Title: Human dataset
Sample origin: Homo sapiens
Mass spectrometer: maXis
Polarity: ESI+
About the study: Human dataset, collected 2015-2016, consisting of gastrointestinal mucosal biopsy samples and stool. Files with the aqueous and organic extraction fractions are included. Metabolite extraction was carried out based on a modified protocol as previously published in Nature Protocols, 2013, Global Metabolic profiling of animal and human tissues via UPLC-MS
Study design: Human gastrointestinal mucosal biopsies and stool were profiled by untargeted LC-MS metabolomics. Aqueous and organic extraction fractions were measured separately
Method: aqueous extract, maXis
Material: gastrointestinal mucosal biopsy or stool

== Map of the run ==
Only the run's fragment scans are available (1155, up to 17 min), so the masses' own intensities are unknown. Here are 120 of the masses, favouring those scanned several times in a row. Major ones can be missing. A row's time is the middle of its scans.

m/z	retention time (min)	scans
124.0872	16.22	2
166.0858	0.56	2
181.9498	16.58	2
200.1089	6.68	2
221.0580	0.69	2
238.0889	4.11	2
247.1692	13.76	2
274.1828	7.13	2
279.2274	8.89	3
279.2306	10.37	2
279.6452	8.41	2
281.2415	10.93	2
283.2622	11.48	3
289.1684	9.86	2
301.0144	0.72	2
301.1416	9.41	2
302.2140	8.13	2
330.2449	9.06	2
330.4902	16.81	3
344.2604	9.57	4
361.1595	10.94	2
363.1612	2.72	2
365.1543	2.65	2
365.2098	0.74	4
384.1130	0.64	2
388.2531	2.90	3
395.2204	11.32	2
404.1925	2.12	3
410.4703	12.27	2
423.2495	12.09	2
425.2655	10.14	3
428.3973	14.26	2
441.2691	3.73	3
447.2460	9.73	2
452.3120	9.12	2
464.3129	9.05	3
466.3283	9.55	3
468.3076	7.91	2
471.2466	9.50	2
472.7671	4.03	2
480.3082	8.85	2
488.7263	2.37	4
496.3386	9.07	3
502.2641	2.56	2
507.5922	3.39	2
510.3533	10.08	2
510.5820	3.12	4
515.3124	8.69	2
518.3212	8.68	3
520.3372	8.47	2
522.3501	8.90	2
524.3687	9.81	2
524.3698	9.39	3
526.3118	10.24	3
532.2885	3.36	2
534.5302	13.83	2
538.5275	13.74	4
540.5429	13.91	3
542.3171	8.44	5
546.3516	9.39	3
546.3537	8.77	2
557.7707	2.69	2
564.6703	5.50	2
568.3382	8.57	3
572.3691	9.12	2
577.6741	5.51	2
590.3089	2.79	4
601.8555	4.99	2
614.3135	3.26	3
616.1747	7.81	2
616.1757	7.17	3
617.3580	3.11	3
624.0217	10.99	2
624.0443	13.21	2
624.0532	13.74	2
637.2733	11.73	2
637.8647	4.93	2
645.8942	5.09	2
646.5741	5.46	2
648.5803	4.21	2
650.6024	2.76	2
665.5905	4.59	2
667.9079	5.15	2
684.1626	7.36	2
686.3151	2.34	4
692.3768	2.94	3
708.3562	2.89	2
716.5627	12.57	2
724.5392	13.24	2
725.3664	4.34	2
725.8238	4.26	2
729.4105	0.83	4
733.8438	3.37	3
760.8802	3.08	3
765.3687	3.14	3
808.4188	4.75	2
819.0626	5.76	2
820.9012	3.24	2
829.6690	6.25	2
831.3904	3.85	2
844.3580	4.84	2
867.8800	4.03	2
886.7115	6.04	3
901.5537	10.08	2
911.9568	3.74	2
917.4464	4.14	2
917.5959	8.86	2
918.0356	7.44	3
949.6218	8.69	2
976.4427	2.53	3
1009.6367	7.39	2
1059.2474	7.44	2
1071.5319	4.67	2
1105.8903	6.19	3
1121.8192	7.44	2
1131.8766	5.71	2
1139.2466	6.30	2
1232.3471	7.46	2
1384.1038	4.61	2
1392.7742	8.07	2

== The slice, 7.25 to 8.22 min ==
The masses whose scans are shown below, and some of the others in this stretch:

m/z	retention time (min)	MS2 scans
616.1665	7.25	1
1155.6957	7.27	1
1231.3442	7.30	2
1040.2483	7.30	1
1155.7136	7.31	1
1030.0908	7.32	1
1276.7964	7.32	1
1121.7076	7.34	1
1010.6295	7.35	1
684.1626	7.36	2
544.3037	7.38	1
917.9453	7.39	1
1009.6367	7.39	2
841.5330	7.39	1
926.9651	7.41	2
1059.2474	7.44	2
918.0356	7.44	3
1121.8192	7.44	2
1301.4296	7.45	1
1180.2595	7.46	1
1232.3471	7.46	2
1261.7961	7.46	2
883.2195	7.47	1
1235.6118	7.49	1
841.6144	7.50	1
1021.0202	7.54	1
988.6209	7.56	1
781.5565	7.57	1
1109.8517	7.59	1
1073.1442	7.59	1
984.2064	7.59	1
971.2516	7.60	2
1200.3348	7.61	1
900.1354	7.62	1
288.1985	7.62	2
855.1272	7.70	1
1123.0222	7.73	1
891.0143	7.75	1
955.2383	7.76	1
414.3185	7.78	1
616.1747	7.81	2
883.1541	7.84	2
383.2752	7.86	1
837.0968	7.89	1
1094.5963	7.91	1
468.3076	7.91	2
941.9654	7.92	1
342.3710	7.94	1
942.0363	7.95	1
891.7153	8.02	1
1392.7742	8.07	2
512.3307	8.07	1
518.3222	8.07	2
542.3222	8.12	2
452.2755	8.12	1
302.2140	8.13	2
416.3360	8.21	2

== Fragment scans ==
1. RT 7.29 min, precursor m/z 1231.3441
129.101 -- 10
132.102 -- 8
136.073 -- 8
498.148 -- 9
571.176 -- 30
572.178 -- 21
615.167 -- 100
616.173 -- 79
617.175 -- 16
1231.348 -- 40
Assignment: Possibly a dimer of the ion at 616.173.

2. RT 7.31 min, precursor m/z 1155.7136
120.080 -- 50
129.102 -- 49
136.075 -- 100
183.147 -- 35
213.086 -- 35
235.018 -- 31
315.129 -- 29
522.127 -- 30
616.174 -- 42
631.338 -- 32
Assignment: Not annotated.

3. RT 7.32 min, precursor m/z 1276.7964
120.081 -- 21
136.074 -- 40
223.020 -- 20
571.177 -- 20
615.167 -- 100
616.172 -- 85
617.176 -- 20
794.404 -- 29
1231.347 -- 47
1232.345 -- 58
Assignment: Unknown.

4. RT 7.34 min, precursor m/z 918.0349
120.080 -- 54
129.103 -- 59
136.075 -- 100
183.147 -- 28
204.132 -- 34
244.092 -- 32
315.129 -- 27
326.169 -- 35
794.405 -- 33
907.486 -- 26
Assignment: No annotation.

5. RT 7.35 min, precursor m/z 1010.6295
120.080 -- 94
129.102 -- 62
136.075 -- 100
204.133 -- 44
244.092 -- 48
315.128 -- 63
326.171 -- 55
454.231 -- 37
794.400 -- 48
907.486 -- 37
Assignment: Unassigned.

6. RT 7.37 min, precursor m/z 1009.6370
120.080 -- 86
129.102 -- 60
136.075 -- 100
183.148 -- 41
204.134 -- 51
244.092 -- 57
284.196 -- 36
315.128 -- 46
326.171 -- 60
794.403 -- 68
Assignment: Unknown.

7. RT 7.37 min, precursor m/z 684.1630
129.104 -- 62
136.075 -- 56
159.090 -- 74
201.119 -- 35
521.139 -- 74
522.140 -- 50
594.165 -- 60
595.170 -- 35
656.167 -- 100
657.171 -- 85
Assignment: Precursor loses CO to 656.167.

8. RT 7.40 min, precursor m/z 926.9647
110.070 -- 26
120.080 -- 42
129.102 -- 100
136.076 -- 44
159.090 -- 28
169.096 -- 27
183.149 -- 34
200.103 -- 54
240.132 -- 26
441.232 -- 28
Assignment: Unknown.

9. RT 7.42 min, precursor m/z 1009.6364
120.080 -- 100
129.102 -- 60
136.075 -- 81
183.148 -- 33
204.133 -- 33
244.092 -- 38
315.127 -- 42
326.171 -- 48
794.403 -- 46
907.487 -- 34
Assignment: No confident match or formula.

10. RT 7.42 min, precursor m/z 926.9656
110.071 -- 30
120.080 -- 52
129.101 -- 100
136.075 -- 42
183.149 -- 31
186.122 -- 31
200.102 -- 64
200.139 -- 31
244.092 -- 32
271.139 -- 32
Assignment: Unknown.

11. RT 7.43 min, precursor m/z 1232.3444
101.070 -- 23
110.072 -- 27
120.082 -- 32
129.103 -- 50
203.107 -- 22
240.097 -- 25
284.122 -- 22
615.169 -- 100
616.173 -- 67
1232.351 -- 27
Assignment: By mass alone: 101.070 C4H9N2O+.

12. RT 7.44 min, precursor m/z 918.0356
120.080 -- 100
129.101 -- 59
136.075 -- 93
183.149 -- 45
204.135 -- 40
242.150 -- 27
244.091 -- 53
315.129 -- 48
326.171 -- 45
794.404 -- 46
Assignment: Unassigned.

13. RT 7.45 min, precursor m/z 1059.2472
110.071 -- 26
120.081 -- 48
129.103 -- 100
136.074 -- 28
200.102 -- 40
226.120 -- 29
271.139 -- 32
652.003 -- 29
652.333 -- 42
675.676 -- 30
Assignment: Unassigned.

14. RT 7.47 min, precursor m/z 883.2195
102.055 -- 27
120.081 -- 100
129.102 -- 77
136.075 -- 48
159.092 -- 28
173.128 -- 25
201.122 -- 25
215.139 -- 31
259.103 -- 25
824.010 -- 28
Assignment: By mass alone: 102.055 C4H8NO2+.

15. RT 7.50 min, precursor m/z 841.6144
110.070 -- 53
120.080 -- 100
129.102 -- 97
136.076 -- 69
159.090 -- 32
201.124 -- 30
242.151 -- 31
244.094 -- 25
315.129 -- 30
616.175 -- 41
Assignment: By mass alone: 136.076 C8H10NO+.

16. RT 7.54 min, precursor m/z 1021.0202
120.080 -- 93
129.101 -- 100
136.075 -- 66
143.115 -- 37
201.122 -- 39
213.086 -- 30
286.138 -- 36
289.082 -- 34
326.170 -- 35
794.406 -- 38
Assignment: No confident match or formula.

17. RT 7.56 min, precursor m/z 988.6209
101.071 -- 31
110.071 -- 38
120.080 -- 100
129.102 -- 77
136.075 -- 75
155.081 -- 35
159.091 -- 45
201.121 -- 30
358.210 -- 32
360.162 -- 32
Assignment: By mass alone: 101.071 C4H9N2O+.

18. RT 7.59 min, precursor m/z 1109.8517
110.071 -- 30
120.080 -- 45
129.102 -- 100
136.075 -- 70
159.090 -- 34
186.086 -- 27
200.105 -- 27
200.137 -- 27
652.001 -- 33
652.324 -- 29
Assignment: No confident match or formula.

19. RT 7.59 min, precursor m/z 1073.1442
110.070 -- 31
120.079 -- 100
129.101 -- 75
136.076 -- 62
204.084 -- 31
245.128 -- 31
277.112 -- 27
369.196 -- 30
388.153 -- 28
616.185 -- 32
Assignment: By mass alone: 136.076 C8H10NO+.

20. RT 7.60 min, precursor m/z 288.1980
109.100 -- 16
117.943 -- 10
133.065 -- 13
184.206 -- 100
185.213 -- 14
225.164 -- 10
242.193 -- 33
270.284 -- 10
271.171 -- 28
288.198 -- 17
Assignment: Best ion formula, uncertain: C15H30NO2S+.
Structure candidates for C15H29NO2S [M+H]+, most likely first: 2-undecyl-1,3-thiazolidine-4-carboxylic Acid, CCCCCCCCCCCC1NC(C(=O)O)CS1: 0.48; not listed: 0.52
Peak assignments: 109.100 C8H13+ loss of C7H17NO2S; 133.065 C9H9O+; 184.206 C12H26N+ loss of C3H4O2S; 225.164 C14H25S+ loss of CH5NO2; 242.193 C14H28NS+ loss of CH2O2; 271.171 C15H27O2S+ loss of NH3; 288.198 C15H30NO2S+ (precursor)

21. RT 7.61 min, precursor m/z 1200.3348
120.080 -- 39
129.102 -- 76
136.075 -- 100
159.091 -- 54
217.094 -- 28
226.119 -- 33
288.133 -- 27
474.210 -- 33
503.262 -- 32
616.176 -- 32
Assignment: No confident match or formula.

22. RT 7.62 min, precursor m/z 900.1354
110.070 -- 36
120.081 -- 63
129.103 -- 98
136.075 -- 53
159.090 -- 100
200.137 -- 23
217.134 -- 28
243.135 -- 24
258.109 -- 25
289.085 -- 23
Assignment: Unknown.

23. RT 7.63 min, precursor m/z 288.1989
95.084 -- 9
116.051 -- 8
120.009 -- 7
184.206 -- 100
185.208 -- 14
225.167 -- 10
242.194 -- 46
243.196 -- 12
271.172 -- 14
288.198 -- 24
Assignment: C15H30NO2S+; most likely C15H29NO2S as [M+H]+. No structure assigned. Likely class: Carboxylic acids and derivatives.
Structure candidates for C15H29NO2S [M+H]+, most likely first: 2-undecyl-1,3-thiazolidine-4-carboxylic Acid, CCCCCCCCCCCC1NC(C(=O)O)CS1: 0.50; 2-undecan-2-yl-1,3-thiazolidine-4-carboxylic acid, CCCCCCCCCC(C)C1NC(C(=O)O)CS1: 0.05; CCC=CCCCCCCCCNC(CS)C(=O)O (in silico): 0.03; not listed: 0.42
Peak assignments: 95.084 C7H11+ loss of C8H19NO2S; 116.051 C5H10NS+ loss of C10H20O2; 184.206 C12H26N+ loss of C3H4O2S; 225.167 C14H25S+ loss of CH5NO2; 242.194 C14H28NS+ loss of CH2O2; 271.172 C15H27O2S+ loss of NH3; 288.198 C15H30NO2S+ (precursor)

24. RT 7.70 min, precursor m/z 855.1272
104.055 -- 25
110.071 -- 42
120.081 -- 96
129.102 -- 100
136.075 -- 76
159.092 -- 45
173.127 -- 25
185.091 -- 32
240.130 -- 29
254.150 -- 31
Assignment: Unassigned.

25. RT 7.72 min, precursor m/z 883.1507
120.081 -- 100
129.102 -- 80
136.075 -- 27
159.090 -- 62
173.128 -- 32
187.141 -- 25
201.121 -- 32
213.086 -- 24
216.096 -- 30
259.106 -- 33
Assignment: Not annotated.

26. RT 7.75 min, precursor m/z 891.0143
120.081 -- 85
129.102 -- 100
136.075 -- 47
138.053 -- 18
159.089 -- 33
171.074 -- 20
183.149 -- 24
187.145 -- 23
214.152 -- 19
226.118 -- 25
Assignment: No annotation.

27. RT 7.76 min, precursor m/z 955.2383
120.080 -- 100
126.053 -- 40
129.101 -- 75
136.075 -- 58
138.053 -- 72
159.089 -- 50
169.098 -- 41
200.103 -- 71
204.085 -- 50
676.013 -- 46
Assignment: No confident match or formula.

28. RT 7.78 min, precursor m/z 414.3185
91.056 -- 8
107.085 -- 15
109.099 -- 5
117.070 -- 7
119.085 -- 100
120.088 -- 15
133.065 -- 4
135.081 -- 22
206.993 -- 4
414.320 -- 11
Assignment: Best ion formula, uncertain: C23H44NO5+.
Peak assignments: 107.085 C8H11+; 117.070 C9H9+; 119.085 C9H11+; 135.081 C9H11O+; 414.320 C23H44NO5+ (precursor)

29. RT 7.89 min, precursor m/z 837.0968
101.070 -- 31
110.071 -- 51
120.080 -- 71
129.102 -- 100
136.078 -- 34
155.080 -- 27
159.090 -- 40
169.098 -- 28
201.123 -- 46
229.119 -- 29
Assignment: By mass alone: 101.070 C4H9N2O+.

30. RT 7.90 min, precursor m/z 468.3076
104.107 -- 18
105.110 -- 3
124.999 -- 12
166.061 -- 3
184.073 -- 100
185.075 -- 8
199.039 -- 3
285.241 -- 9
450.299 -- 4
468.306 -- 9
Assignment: LPC 14:0, C22H46NO7P, [M+H]+; lysophosphatidylcholine by its class-specific fragments.
Peak assignments: 104.107 C5H14NO+; 124.999 C2H6O4P+; 184.073 C5H15NO4P+; 285.241 C17H33O3+ loss of C5H14NO4P; 450.299 C22H45NO6P+ loss of H2O; 468.306 C22H47NO7P+ (precursor)

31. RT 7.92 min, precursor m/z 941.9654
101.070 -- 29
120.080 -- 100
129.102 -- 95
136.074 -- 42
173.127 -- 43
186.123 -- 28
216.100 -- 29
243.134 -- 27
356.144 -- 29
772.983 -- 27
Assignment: By mass alone: 101.070 C4H9N2O+.

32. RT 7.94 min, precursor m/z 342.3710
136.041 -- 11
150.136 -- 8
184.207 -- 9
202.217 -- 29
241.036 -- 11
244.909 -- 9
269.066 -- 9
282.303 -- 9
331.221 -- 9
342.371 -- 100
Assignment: Best ion formula, uncertain: C22H48NO+. This scan alone may not settle the call.

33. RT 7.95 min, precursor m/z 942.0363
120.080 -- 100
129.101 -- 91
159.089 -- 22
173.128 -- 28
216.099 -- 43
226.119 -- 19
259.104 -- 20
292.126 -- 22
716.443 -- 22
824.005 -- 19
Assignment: Not annotated.

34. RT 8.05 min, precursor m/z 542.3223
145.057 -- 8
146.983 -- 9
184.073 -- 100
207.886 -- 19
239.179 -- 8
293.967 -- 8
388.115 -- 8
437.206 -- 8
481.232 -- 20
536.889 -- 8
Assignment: Composition C28H49NO7P+; not identified further. Likely class: Glycerophospholipids.
Peak assignments: 146.983 C4H4O4P+; 184.073 C5H15NO4P+; 239.179 C18H23+

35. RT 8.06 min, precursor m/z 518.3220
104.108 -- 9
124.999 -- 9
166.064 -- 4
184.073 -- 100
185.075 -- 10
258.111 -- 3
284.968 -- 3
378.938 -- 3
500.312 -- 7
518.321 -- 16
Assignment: A weak lead: LPC 18:3, C26H48NO7P, [M+H]+. This scan alone may not settle the call.
Peak assignments: 124.999 C2H6O4P+; 166.064 C12H8N+; 184.073 C5H15NO4P+; 500.312 C26H47NO6P+ loss of H2O; 518.321 C26H49NO7P+ (precursor)

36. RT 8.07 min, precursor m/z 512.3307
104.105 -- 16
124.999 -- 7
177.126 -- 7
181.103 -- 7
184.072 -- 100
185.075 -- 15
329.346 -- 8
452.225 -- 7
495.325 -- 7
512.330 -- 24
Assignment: Best ion formula, uncertain: C24H51NO8P+.
Peak assignments: 104.105 C5H14NO+; 124.999 C2H6O4P+; 177.126 C12H17O+; 184.072 C5H15NO4P+; 512.330 C24H51NO8P+ (precursor)

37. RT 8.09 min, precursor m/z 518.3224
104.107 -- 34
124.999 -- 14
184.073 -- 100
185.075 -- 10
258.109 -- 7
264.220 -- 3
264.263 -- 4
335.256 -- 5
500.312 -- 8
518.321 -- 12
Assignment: Fragments are those of a lysophosphatidylcholine. Mass fits LPC 18:3, C26H48NO7P, as [M+H]+.
Peak assignments: 104.107 C5H14NO+; 124.999 C2H6O4P+; 184.073 C5H15NO4P+; 335.256 C21H35O3+ loss of C5H14NO4P; 500.312 C26H47NO6P+ loss of H2O; 518.321 C26H49NO7P+ (precursor)

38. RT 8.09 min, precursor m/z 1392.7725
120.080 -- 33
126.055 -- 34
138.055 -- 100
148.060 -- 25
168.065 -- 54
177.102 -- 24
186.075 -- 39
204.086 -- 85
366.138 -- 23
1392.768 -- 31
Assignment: Not annotated.

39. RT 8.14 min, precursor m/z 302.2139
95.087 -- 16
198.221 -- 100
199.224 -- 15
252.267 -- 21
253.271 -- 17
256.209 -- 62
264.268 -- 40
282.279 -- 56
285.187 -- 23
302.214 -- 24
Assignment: Best ion formula, uncertain: C16H32NO2S+.

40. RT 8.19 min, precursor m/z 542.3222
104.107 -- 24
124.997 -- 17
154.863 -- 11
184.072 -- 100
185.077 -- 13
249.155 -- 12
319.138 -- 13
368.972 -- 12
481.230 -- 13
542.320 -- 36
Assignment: Level 3: LPC 20:5 | C28H48NO7P | [M+H]+. Double-bond position and branching are not determined.
Peak assignments: 104.107 C5H14NO+; 184.072 C5H15NO4P+; 542.320 C28H49NO7P+ (precursor)

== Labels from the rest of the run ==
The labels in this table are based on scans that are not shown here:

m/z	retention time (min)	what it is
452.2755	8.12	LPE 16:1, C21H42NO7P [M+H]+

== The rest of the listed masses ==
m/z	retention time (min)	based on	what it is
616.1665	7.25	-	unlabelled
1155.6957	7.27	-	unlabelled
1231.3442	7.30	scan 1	unlabelled
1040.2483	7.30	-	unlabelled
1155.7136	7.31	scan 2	unlabelled
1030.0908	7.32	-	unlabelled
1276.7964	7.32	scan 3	unlabelled
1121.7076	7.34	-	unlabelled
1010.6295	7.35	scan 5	unlabelled
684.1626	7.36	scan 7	unlabelled
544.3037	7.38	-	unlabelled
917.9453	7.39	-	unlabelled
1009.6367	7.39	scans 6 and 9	unlabelled
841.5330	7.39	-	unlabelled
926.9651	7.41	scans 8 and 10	unlabelled
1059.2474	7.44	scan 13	unlabelled
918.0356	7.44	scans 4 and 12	unlabelled
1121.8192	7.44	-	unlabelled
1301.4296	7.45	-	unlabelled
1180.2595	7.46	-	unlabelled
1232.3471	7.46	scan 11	unlabelled
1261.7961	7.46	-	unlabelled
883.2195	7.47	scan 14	unlabelled
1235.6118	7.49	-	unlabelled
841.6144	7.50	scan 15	unlabelled
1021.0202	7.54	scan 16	unlabelled
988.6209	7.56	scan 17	unlabelled
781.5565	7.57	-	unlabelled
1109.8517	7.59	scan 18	unlabelled
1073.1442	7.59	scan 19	unlabelled
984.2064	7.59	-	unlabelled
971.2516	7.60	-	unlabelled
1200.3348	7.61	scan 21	unlabelled
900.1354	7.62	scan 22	unlabelled
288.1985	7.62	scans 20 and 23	probably C15H29NO2S [M+H]+
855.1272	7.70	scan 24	unlabelled
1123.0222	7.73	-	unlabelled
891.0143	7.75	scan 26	unlabelled
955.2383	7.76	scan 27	unlabelled
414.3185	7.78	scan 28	tentatively C23H44NO5+
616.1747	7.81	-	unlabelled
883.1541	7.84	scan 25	unlabelled
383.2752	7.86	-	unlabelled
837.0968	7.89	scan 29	unlabelled
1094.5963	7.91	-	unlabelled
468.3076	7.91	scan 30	LPC 14:0, C22H46NO7P [M+H]+
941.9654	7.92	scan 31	unlabelled
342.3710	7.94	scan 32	tentatively C22H48NO+
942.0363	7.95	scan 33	unlabelled
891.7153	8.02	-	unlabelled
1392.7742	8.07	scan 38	unlabelled
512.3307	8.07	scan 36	tentatively C24H51NO8P+
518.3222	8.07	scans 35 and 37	LPC 18:3, C26H48NO7P [M+H]+
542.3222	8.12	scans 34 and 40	LPC 20:5, C28H48NO7P [M+H]+
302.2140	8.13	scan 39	tentatively C16H32NO2S+
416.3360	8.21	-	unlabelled